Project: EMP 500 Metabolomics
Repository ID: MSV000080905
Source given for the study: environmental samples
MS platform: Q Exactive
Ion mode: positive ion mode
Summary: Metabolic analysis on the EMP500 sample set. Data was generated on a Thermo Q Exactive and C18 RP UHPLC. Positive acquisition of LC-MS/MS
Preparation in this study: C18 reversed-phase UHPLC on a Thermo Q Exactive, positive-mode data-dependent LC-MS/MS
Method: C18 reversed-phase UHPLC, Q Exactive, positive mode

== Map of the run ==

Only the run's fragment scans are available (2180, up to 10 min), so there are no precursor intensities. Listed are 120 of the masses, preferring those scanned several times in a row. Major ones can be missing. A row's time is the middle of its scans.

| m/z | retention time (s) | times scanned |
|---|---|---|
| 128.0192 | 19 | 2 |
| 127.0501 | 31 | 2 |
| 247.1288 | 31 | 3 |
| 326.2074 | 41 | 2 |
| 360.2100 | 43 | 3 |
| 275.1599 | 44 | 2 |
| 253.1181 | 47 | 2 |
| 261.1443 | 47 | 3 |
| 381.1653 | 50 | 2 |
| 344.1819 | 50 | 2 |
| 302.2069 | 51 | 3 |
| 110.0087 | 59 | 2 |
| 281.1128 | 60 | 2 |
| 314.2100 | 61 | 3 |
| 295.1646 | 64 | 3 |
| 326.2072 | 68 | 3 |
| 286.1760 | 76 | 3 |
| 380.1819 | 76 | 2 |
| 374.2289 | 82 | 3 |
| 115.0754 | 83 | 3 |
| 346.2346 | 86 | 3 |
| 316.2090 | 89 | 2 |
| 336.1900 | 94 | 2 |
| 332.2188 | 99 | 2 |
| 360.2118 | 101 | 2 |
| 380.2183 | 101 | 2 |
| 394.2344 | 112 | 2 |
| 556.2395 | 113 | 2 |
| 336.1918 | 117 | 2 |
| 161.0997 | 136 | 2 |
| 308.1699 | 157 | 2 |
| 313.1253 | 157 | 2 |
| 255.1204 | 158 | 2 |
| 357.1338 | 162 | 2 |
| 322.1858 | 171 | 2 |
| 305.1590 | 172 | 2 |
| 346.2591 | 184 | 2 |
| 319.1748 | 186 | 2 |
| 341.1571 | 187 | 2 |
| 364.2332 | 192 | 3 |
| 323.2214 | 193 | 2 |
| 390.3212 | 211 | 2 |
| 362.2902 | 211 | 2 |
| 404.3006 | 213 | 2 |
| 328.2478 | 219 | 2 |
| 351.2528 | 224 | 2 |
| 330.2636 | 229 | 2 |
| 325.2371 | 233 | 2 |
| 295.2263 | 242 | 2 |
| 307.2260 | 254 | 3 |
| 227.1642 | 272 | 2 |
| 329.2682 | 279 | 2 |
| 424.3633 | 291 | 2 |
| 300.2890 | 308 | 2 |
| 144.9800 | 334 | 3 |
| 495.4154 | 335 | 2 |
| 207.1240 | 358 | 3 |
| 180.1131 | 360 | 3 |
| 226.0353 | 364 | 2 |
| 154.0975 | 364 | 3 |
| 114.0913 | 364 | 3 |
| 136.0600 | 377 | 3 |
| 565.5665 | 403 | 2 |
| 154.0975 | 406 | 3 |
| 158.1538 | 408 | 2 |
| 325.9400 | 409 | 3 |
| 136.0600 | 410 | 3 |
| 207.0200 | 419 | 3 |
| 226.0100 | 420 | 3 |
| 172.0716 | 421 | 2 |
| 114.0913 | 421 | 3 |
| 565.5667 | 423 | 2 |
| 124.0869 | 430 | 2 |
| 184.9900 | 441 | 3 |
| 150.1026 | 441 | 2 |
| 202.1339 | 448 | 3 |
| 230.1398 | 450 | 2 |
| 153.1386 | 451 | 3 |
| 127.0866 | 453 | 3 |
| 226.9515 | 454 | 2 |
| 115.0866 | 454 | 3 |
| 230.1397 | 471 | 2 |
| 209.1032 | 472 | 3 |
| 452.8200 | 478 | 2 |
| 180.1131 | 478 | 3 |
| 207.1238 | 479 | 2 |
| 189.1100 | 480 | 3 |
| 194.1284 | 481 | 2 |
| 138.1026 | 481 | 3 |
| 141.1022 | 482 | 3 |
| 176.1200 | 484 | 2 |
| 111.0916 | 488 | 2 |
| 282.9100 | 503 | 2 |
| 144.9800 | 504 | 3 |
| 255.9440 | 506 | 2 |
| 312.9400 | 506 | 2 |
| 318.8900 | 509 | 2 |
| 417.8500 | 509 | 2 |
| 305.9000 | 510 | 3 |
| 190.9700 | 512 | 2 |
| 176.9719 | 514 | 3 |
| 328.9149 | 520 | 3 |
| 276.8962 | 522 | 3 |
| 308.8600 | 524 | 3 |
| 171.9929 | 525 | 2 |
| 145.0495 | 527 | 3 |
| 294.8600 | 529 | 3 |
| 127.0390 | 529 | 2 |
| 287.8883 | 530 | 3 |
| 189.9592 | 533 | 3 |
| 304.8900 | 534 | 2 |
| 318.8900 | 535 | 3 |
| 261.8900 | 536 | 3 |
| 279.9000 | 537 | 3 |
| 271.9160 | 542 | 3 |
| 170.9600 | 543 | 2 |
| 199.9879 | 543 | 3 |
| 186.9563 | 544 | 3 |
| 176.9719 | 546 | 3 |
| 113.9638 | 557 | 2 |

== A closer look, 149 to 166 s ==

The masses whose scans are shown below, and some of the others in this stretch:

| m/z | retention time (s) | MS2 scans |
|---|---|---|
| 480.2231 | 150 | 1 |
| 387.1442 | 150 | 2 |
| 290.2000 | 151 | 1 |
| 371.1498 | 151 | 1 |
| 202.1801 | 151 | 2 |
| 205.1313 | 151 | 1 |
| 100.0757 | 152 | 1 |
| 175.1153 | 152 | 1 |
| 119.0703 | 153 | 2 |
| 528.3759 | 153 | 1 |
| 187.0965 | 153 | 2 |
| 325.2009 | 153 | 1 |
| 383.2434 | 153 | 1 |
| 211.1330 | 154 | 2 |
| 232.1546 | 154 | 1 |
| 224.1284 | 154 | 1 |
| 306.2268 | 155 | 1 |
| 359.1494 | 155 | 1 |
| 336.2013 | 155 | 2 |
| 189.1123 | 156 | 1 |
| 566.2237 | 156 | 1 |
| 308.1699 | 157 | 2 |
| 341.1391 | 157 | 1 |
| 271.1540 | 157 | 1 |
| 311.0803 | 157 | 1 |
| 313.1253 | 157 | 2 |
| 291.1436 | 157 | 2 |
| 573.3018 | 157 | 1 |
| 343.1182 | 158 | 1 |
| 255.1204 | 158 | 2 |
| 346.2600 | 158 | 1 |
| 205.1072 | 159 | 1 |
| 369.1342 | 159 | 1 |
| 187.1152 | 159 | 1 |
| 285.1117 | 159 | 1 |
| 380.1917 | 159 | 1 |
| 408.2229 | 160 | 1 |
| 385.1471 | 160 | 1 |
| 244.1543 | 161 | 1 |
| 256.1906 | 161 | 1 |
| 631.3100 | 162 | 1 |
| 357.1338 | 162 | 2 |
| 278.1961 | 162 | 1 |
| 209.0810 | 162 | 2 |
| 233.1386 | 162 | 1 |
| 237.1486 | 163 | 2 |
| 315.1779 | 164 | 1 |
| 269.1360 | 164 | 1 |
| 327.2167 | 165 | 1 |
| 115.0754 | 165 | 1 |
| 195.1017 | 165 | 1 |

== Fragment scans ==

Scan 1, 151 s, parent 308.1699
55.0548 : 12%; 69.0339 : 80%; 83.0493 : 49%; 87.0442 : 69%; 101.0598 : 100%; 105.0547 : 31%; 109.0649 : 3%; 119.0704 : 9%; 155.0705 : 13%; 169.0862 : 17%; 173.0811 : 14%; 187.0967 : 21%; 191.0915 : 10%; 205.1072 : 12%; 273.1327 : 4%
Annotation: C13H26NO7+; most likely C13H22O7 as [M+NH4]+. No structure assigned.
Fragment ions:
  55.0548 = C4H7+
  69.0339 = C4H5O+
  83.0493 = C5H7O+
  87.0442 = C4H7O2+
  101.0598 = C5H9O2+
  105.0547 = C4H9O3+
  119.0704 = C5H11O3+
  155.0705 = C8H11O3+
  169.0862 = C9H13O3+
  173.0811 = C8H13O4+
  187.0967 = C9H15O4+
  191.0915 = C8H15O5+
  205.1072 = C9H17O5+
Structure candidates for C13H22O7 [M+NH4]+, most likely first:
  COC(=O)CC(C)OC(=O)CC(C)OC(=O)CC(C)O: 0.12
  3-[3-(4-hydroxybutanoyloxy)pentanoyloxy]butanoic acid, CCC(CC(=O)OC(C)CC(=O)O)OC(=O)CCCO: 0.04
  not listed: 0.84

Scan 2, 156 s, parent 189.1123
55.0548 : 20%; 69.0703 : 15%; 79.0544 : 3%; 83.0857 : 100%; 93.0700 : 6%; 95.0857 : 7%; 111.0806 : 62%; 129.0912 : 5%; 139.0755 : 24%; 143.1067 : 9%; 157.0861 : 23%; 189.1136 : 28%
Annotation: Ion formula C9H17O4+; adduct and structure open.
Fragment ions:
  55.0548 = C4H7+
  69.0703 = C5H9+
  83.0857 = C6H11+
  93.0700 = C7H9+
  95.0857 = C7H11+ loss of C2H6O4
  111.0806 = C7H11O+ loss of C2H6O3
  129.0912 = C7H13O2+ loss of C2H4O2
  139.0755 = C8H11O2+
  143.1067 = C8H15O2+ loss of CH2O2
  157.0861 = C8H13O3+ loss of CH4O
  189.1136 = C9H17O4+ (precursor)

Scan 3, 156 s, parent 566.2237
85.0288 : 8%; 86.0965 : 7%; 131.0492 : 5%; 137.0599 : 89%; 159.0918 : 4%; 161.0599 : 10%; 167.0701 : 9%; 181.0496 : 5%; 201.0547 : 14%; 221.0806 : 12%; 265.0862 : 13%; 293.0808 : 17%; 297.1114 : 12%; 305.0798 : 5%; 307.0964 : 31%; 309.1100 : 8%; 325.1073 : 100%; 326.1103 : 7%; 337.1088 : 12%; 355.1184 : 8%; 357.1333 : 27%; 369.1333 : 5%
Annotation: C27H36NO12+; most likely C27H32O12 as [M+NH4]+. No structure assigned.
Fragment ions:
  85.0288 = C4H5O2+
  131.0492 = C9H7O+
  137.0599 = C8H9O2+
  161.0599 = C10H9O2+
  167.0701 = C9H11O3+
  181.0496 = C9H9O4+
  201.0547 = C12H9O3+
  221.0806 = C12H13O4+
  265.0862 = C17H13O3+
  293.0808 = C18H13O4+
  297.1114 = C18H17O4+
  305.0798 = C19H13O4+
  307.0964 = C19H15O4+
  325.1073 = C19H17O5+
  355.1184 = C20H19O6+
  357.1333 = C20H21O6+
  369.1333 = C21H21O6+

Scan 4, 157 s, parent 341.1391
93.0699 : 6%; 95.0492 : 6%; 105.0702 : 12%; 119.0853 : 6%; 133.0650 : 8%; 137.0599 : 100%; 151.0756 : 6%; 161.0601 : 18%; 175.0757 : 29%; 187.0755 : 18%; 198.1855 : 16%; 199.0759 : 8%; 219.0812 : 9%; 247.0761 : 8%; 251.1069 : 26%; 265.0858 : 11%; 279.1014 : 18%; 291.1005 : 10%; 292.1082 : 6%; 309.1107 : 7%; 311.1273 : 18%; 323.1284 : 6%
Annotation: Ion formula C20H21O5+; adduct and structure open.
Fragment ions:
  93.0699 = C7H9+
  95.0492 = C6H7O+
  105.0702 = C8H9+
  119.0853 = C9H11+
  133.0650 = C9H9O+
  137.0599 = C8H9O2+
  151.0756 = C9H11O2+
  161.0601 = C10H9O2+
  175.0757 = C11H11O2+
  187.0755 = C12H11O2+
  199.0759 = C13H11O2+
  219.0812 = C16H11O+
  247.0761 = C17H11O2+
  251.1069 = C17H15O2+ loss of C3H6O3
  265.0858 = C17H13O3+ loss of C3H8O2
  279.1014 = C18H15O3+ loss of C2H6O2
  291.1005 = C19H15O3+
  309.1107 = C19H17O4+ loss of CH4O
  311.1273 = C19H19O4+ loss of CH2O
  323.1284 = C20H19O4+ loss of H2O

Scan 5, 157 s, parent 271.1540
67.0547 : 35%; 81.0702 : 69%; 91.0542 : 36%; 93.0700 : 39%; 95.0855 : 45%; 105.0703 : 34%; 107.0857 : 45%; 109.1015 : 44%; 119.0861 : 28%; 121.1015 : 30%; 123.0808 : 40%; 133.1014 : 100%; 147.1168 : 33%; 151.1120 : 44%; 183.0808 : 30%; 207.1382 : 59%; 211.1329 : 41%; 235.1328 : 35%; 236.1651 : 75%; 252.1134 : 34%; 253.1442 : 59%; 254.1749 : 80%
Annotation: Best ion formula, uncertain: C14H23O5+.
Fragment ions:
  67.0547 = C5H7+
  81.0702 = C6H9+
  91.0542 = C7H7+
  93.0700 = C7H9+
  95.0855 = C7H11+
  105.0703 = C8H9+
  107.0857 = C8H11+
  109.1015 = C8H13+
  119.0861 = C9H11+
  121.1015 = C9H13+
  123.0808 = C8H11O+
  133.1014 = C10H13+
  147.1168 = C11H15+
  151.1120 = C10H15O+
  183.0808 = C13H11O+
  207.1382 = C13H19O2+ loss of CH2O2 + H2O
  211.1329 = C12H19O3+ loss of C2H4O2
  235.1328 = C14H19O3+ loss of 2 H2O
  253.1442 = C14H21O4+ loss of H2O

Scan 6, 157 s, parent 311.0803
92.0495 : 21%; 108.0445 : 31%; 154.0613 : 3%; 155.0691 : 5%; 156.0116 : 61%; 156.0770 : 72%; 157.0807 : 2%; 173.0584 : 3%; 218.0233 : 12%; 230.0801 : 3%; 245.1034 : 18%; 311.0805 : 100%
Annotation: [M+H]+, C12H14N4O4S, S(=O)(=O)(Nc1cc(OC)nc(OC)n1)c1ccc(N)cc1, Sulfadimethoxine [level 2] The isomer Sulfadoxine (COc1ncnc(NS(=O)(=O)c2ccc(N)cc2)c1OC) fits about as well.
Fragment ions:
  92.0495 = C6H6N+
  108.0445 = C6H6NO+
  154.0613 = C6H8N3O2+
  156.0116 = C6H6NO2S+
  156.0770 = C6H10N3O2+
  218.0233 = C6H8N3O4S+ loss of C6H7N
  245.1034 = C12H13N4O2+ loss of H2O2S
  311.0805 = C12H15N4O4S+ (precursor)

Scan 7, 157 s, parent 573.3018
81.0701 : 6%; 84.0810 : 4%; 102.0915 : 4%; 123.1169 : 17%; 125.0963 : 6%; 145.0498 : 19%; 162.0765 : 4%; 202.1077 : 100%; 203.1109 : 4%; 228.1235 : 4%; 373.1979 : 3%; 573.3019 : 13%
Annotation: Low-mass fragments fit 125.0963 C8H13O+, 123.1169 C9H15+, 81.0701 C6H9+. Formula candidates: C27H45N2O11+, score 0.18.

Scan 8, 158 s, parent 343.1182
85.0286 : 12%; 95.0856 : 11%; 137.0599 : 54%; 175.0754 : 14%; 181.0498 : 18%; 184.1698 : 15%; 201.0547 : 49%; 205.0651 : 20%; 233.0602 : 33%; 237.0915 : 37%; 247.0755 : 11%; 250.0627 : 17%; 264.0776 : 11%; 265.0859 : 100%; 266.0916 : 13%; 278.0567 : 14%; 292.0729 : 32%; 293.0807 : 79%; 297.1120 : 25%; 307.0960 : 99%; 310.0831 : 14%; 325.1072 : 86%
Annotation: [M+H]+ of C19H18O6; a weak lead is Decarboxylated 8,5'-diferulic acid, COc1cc(C=Cc2cc(C=CC(=O)O)cc(OC)c2O)ccc1O or something close to it.
Fragment ions:
  85.0286 = C4H5O2+
  95.0856 = C7H11+
  137.0599 = C8H9O2+
  175.0754 = C11H11O2+
  181.0498 = C9H9O4+
  201.0547 = C12H9O3+
  205.0651 = C15H9O+
  233.0602 = C16H9O2+
  237.0915 = C16H13O2+
  247.0755 = C17H11O2+
  250.0627 = C16H10O3+•
  264.0776 = C17H12O3+•
  265.0859 = C17H13O3+ loss of C2H6O3
  278.0567 = C17H10O4+•
  292.0729 = C18H12O4+•
  293.0807 = C18H13O4+
  297.1120 = C18H17O4+ loss of CH2O2
  307.0960 = C19H15O4+ loss of 2 H2O
  310.0831 = C18H14O5+•
  325.1072 = C19H17O5+ loss of H2O
Structure candidates for C19H18O6 [M+H]+, most likely first:
  Decarboxylated 8,5'-diferulic acid, COc1cc(C=Cc2cc(C=CC(=O)O)cc(OC)c2O)ccc1O: 0.09
  COc1cc(C=Cc2cc(O)c(OC)cc2C=CC(=O)O)ccc1O: 0.09
  not listed: 0.82

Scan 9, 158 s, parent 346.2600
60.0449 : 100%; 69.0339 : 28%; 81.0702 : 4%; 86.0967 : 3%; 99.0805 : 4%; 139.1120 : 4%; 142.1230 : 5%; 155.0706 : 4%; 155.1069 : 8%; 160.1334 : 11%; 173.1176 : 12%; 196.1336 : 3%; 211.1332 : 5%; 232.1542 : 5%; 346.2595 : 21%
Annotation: Best ion formula, uncertain: C18H36NO5+. This scan alone may not settle the call.
Fragment ions:
  69.0339 = C4H5O+
  81.0702 = C6H9+
  99.0805 = C6H11O+
  155.0706 = C8H11O3+
  155.1069 = C9H15O2+
  160.1334 = C8H18NO2+
  173.1176 = C9H17O3+
  232.1542 = C11H22NO4+
  346.2595 = C18H36NO5+ (precursor)

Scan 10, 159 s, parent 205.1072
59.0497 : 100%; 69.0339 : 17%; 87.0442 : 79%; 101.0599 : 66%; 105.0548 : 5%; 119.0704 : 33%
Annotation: Ion formula C9H17O5+; adduct and structure open.
Fragment ions:
  59.0497 = C3H7O+
  69.0339 = C4H5O+
  87.0442 = C4H7O2+
  101.0599 = C5H9O2+
  105.0548 = C4H9O3+
  119.0704 = C5H11O3+ loss of C4H6O2

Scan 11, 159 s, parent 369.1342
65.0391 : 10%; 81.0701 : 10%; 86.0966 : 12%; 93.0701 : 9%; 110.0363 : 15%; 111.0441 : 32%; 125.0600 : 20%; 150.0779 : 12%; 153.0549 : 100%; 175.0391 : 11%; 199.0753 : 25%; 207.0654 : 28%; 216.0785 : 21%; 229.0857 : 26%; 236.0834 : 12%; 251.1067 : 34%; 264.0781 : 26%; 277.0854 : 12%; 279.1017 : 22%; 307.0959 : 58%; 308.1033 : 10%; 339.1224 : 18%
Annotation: Low-mass fragments fit 153.0549 C8H9O3+, 125.0600 C7H9O2+, 93.0701 C7H9+, 86.0966 C5H12N+, 81.0701 C6H9+, 65.0391 C5H5+.

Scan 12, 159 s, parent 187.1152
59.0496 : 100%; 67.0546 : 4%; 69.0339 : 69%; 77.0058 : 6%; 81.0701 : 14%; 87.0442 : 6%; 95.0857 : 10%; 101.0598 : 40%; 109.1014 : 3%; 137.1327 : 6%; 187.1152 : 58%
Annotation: Best ion formula, uncertain: C10H19OS+.
Fragment ions:
  59.0496 = C3H7O+
  69.0339 = C4H5O+
  77.0058 = C2H5OS+
  81.0701 = C6H9+
  95.0857 = C7H11+ loss of C3H8OS
  137.1327 = C10H17+ loss of H2OS
  187.1152 = C10H19OS+ (precursor)
Structure candidates for C10H18OS [M+H]+, most likely first:
  2-hydroxysulfanyl-1,7,7-trimethylbicyclo[2.2.1]heptane, CC1(C)C2CCC1(C)C(SO)C2: 0.12
  1,7,7-trimethyl-2-sulfanyloxybicyclo[2.2.1]heptane, CC1(C)C2CCC1(C)C(OS)C2: 0.08
  not listed: 0.80

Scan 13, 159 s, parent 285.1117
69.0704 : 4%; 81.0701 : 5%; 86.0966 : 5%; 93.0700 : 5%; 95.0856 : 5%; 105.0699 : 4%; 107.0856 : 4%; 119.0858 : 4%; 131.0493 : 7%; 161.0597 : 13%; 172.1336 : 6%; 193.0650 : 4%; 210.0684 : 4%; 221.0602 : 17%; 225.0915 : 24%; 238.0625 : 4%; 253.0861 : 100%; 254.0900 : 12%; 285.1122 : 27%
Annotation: Ion formula C17H17O4+; adduct and structure open.
Fragment ions:
  81.0701 = C6H9+
  93.0700 = C7H9+
  95.0856 = C7H11+
  105.0699 = C8H9+
  107.0856 = C8H11+
  131.0493 = C9H7O+
  161.0597 = C10H9O2+
  221.0602 = C15H9O2+
  225.0915 = C15H13O2+ loss of C2H4O2
  253.0861 = C16H13O3+ loss of CH4O
  285.1122 = C17H17O4+ (precursor)
Structure candidates for C17H18O5 [M+H-H2O]+, most likely first:
  guaiacyl chalcone, COc1cc(C=CC(O)c2ccc(O)c(OC)c2)ccc1O: 0.40
  not listed: 0.60

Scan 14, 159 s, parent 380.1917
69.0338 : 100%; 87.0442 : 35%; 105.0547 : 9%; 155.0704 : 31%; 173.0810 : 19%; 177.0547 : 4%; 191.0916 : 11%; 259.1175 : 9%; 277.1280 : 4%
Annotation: Likely CC(O)CC(=O)OC(C)CC(=O)OC(C)CC(=O)OC(C)CC(=O)O (C16H26O9, [M+NH4]+). Class: Carboxylic acids and derivatives.
Fragment ions:
  69.0338 = C4H5O+
  87.0442 = C4H7O2+
  105.0547 = C4H9O3+
  155.0704 = C8H11O3+
  173.0810 = C8H13O4+
  177.0547 = C10H9O3+
  191.0916 = C8H15O5+
  259.1175 = C12H19O6+
  277.1280 = C12H21O7+
Structure candidates for C16H26O9 [M+NH4]+, most likely first:
  CC(O)CC(=O)OC(C)CC(=O)OC(C)CC(=O)OC(C)CC(=O)O: 0.78
  not listed: 0.22

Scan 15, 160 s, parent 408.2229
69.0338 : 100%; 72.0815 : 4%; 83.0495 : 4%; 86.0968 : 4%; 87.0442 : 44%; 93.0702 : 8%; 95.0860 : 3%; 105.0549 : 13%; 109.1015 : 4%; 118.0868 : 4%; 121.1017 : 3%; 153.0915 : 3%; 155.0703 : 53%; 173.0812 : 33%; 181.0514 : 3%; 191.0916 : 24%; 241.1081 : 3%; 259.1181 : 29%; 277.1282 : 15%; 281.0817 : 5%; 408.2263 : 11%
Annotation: C18H34NO9+; most likely C18H30O9 as [M+NH4]+. No structure assigned. Class: Carboxylic acids and derivatives.
Fragment ions:
  69.0338 = C4H5O+
  87.0442 = C4H7O2+
  93.0702 = C7H9+
  105.0549 = C4H9O3+
  155.0703 = C8H11O3+
  173.0812 = C8H13O4+
  191.0916 = C8H15O5+
  259.1181 = C12H19O6+
  277.1282 = C12H21O7+
  408.2263 = C18H34NO9+ (precursor)
Structure candidates for C18H30O9 [M+NH4]+, most likely first:
  CCOC(=O)CC(C)OC(=O)CC(C)OC(=O)CC(C)OC(=O)CC(C)O (in silico): 0.21
  not listed: 0.79

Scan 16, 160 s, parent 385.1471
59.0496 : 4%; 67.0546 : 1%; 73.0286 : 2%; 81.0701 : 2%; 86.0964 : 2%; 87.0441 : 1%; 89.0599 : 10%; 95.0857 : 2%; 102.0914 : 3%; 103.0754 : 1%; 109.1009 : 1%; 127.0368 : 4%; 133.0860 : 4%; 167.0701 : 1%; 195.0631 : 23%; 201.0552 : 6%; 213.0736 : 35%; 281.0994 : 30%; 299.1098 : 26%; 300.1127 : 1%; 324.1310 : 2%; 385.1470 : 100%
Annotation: Comes out with scan 14, and the two masses fit one molecule, C16H26O9, as [M+NH4]+ there and [M+Na]+ here. Likely CC(O)CC(=O)OC(C)CC(=O)OC(C)CC(=O)OC(C)CC(=O)O (C16H26O9, [M+Na]+). Class: Carboxylic acids and derivatives.
Fragment ions:
  59.0496 = C3H7O+
  73.0286 = C3H5O2+
  81.0701 = C6H9+
  87.0441 = C4H7O2+
  89.0599 = C4H9O2+
  95.0857 = C7H11+
  127.0368 = C4H8NaO3+
  133.0860 = C6H13O3+ (*C(C)OC(=O)CC(C)O)
  195.0631 = C8H12NaO4+
  201.0552 = C12H9O3+
  213.0736 = C8H14NaO5+
  281.0994 = C12H18NaO6+
  299.1098 = C12H20NaO7+ loss of C4H6O2
  385.1470 = C16H26NaO9+ (precursor)
Structure candidates for C16H26O9 [M+Na]+, most likely first:
  CC(O)CC(=O)OC(C)CC(=O)OC(C)CC(=O)OC(C)CC(=O)O: 0.76
  not listed: 0.24

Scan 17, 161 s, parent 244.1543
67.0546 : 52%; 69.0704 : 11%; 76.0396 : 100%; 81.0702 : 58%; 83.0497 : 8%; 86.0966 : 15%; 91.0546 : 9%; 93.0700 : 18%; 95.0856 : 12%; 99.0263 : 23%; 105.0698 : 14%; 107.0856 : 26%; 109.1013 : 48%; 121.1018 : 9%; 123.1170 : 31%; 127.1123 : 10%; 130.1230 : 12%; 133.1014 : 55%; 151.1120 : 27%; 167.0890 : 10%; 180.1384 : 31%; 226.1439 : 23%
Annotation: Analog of 3-hydroxyundecanoyl glycine (CCCCCCCCC(O)CC(=O)NCC(=O)O); mass difference -16.0313, -CH4. So [M+H]+ of C12H21NO4. The link is tentative.
Fragment ions:
  67.0546 = C5H7+
  69.0704 = C5H9+
  76.0396 = C2H6NO2+
  81.0702 = C6H9+
  91.0546 = C7H7+
  93.0700 = C7H9+
  95.0856 = C7H11+
  105.0698 = C8H9+
  107.0856 = C8H11+
  109.1013 = C8H13+
  121.1018 = C9H13+
  123.1170 = C9H15+
  133.1014 = C10H13+
  151.1120 = C10H15O+ loss of C2H7NO3
  180.1384 = C11H18NO+ loss of CH2O2 + H2O
  226.1439 = C12H20NO3+ loss of H2O

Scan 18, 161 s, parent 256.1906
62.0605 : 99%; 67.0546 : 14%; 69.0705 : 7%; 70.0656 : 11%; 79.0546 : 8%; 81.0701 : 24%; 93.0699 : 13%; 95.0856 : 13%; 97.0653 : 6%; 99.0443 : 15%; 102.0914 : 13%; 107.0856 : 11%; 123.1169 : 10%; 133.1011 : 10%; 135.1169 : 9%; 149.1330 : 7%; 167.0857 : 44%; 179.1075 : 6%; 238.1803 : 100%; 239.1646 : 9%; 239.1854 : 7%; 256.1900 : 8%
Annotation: Tentatively the lipid NAE 12:2;O (C14H25NO3, [M+H]+).
Fragment ions:
  62.0605 = C2H8NO+
  67.0546 = C5H7+
  69.0705 = C5H9+
  70.0656 = C4H8N+
  79.0546 = C6H7+
  81.0701 = C6H9+
  93.0699 = C7H9+
  95.0856 = C7H11+
  97.0653 = C6H9O+
  99.0443 = C5H7O2+
  102.0914 = C5H12NO+
  107.0856 = C8H11+
  123.1169 = C9H15+
  133.1011 = C10H13+
  135.1169 = C10H15+
  149.1330 = C11H17+
  179.1075 = C11H15O2+
  238.1803 = C14H24NO2+ loss of H2O
  239.1646 = C14H23O3+ loss of NH3
  256.1900 = C14H26NO3+ (precursor)

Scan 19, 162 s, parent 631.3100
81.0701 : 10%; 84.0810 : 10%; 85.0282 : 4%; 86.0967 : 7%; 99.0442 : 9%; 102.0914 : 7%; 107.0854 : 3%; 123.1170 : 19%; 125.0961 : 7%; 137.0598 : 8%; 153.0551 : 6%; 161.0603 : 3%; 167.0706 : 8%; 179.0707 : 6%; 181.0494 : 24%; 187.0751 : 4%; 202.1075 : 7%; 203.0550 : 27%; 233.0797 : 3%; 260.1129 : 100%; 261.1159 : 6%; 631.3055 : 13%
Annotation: Low-mass fragments fit 153.0551 C8H9O3+, 123.1170 C9H15+, 86.0967 C5H12N+, 84.0810 C5H10N+, 81.0701 C6H9+.

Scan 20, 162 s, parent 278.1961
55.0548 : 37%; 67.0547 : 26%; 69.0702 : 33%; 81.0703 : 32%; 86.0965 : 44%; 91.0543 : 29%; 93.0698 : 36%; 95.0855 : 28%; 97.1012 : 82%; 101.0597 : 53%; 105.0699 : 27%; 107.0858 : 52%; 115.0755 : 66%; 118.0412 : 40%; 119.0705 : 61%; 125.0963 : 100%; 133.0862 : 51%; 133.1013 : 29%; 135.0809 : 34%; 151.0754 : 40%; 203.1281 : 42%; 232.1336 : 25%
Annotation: Ion formula C13H28NO5+; adduct and structure open.
Fragment ions:
  55.0548 = C4H7+
  67.0547 = C5H7+
  69.0702 = C5H9+
  81.0703 = C6H9+
  91.0543 = C7H7+
  93.0698 = C7H9+
  95.0855 = C7H11+
  97.1012 = C7H13+
  101.0597 = C5H9O2+
  105.0699 = C8H9+
  107.0858 = C8H11+
  115.0755 = C6H11O2+
  118.0412 = C8H6O+•
  119.0705 = C5H11O3+
  125.0963 = C8H13O+
  133.0862 = C6H13O3+
  133.1013 = C10H13+
  135.0809 = C9H11O+
  151.0754 = C9H11O2+
  203.1281 = C10H19O4+ loss of C3H9NO

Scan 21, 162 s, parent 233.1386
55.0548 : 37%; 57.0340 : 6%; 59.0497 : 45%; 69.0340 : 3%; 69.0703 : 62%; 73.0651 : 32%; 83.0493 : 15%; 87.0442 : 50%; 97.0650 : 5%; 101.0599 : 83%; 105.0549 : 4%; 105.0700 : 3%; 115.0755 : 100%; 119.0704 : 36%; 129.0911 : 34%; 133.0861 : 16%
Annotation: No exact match. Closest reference: Ethylene glycol diglycidyl ether, C(COCC1CO1)OCC1CO1 ([M+H]+ 175.0965), shifted by +58.0419 (+C3H6O). Likely C11H20O5, observed as [M+H]+. The scaffold is a hypothesis.
Fragment ions:
  55.0548 = C4H7+
  57.0340 = C3H5O+
  59.0497 = C3H7O+
  73.0651 = C4H9O+
  83.0493 = C5H7O+
  87.0442 = C4H7O2+
  101.0599 = C5H9O2+
  115.0755 = C6H11O2+
  119.0704 = C5H11O3+
  129.0911 = C7H13O2+
  133.0861 = C6H13O3+

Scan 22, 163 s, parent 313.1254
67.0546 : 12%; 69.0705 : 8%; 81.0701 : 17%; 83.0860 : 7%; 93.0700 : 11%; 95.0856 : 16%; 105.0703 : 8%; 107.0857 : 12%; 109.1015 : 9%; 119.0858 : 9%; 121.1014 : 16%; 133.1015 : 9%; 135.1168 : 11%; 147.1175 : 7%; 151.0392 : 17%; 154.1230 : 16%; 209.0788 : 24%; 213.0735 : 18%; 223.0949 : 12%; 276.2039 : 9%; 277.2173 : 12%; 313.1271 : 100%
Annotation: Comes out with scan 1, and together they fit one molecule, C13H22O7, as [M+NH4]+ there and [M+Na]+ here. The ion is then C13H22NaO7+.
Fragment ions:
  67.0546 = C5H7+
  69.0705 = C5H9+
  81.0701 = C6H9+
  83.0860 = C6H11+
  93.0700 = C7H9+
  95.0856 = C7H11+
  105.0703 = C8H9+
  107.0857 = C8H11+
  109.1015 = C8H13+
  119.0858 = C9H11+
  121.1014 = C9H13+
  133.1015 = C10H13+
  135.1168 = C10H15+
  147.1175 = C11H15+
  151.0392 = C8H7O3+
  209.0788 = C9H14NaO4+
  213.0735 = C8H14NaO5+
  223.0949 = C10H16NaO4+ loss of C3H6O3
  313.1271 = C13H22NaO7+ (precursor)

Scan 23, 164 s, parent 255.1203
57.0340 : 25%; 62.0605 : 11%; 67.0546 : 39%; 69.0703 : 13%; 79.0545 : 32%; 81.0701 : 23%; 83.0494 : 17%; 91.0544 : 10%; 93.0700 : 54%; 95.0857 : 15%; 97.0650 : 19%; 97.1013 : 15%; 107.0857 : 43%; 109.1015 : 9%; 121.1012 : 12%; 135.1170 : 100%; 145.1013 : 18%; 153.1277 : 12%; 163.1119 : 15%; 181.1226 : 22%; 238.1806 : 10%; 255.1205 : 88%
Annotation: Elutes with scan 21, and the two masses fit one molecule, C11H20O5, as [M+H]+ there and [M+Na]+ here. That would make the ion C11H20NaO5+.
Fragment ions:
  57.0340 = C3H5O+
  67.0546 = C5H7+
  69.0703 = C5H9+
  79.0545 = C6H7+
  81.0701 = C6H9+
  83.0494 = C5H7O+
  91.0544 = C7H7+
  93.0700 = C7H9+
  95.0857 = C7H11+
  97.0650 = C6H9O+
  97.1013 = C7H13+
  107.0857 = C8H11+
  109.1015 = C8H13+
  121.1012 = C9H13+
  135.1170 = C10H15+
  153.1277 = C10H17O+
  163.1119 = C11H15O+
  181.1226 = C11H17O2+
  255.1205 = C11H20NaO5+ (precursor)

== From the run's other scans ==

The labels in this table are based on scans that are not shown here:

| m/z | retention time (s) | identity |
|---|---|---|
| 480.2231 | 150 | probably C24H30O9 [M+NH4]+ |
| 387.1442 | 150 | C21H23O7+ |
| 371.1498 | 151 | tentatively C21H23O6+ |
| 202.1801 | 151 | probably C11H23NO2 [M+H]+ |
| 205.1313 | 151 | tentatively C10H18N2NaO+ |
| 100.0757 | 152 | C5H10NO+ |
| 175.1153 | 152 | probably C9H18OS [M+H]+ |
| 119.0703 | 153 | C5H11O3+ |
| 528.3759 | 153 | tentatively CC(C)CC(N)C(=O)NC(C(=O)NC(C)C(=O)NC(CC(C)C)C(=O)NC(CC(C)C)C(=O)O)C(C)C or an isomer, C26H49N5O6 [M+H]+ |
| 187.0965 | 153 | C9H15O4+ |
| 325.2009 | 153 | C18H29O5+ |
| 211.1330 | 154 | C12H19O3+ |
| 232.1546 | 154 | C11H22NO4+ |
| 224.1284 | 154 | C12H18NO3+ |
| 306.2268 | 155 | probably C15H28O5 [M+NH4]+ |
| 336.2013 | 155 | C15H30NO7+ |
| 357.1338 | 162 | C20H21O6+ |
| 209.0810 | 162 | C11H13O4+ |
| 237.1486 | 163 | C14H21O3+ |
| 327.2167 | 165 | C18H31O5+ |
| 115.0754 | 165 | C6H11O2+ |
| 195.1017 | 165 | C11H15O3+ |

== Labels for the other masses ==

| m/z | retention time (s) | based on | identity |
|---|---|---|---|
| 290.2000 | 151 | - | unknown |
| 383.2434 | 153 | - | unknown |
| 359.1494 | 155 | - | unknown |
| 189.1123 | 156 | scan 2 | C9H17O4+ |
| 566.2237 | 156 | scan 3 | probably C27H32O12 [M+NH4]+ |
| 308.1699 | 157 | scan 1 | probably C13H22O7 [M+NH4]+ |
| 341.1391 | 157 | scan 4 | C20H21O5+ |
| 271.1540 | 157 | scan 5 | tentatively C14H23O5+ |
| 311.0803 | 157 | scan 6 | putatively Sulfadimethoxine or an isomer, C12H14N4O4S [M+H]+, often an added standard |
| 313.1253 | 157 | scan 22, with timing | probably [M+Na]+ of the molecule that gives 308.1699 (C13H22O7) |
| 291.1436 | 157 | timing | probably [M+H]+ of the molecule that gives 308.1699 (C13H22O7) |
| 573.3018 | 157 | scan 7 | unknown |
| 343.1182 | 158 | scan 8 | tentatively Decarboxylated 8,5'-diferulic acid or an isomer, C19H18O6 [M+H]+ |
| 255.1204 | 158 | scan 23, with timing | probably [M+Na]+ of the molecule that gives 233.1386 (C11H20O5) |
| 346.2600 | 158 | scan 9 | tentatively C18H36NO5+ |
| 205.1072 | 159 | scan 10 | C9H17O5+ |
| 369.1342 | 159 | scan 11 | unknown |
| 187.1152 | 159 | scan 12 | tentatively C10H19OS+ |
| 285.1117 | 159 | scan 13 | C17H17O4+ |
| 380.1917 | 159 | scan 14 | likely CC(O)CC(=O)OC(C)CC(=O)OC(C)CC(=O)OC(C)CC(=O)O, C16H26O9 [M+NH4]+ |
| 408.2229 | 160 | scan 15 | probably C18H30O9 [M+NH4]+ |
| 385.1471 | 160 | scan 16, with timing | probably [M+Na]+ of the molecule that gives 380.1917 (C16H26O9) |
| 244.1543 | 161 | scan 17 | probably C12H21NO4 [M+H]+ |
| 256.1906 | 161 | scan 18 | tentatively NAE 12:2;O, C14H25NO3 [M+H]+ |
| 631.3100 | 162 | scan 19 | unknown |
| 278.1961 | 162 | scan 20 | C13H28NO5+ |
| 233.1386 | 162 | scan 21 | probably C11H20O5 [M+H]+ |
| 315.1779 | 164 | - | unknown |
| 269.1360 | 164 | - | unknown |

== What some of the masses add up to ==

- At 157 s, 3 masses probably come from one molecule, C13H22O7: 308.1699 [M+NH4]+, 291.1436 [M+H]+ and 313.1253 [M+Na]+.
- At 159 s, 2 masses probably come from one molecule, likely CC(O)CC(=O)OC(C)CC(=O)OC(C)CC(=O)OC(C)CC(=O)O (C16H26O9): 380.1917 [M+NH4]+ and 385.1471 [M+Na]+.
- At 162 s, 2 masses probably come from one molecule, C11H20O5: 233.1386 [M+H]+ and 255.1204 [M+Na]+.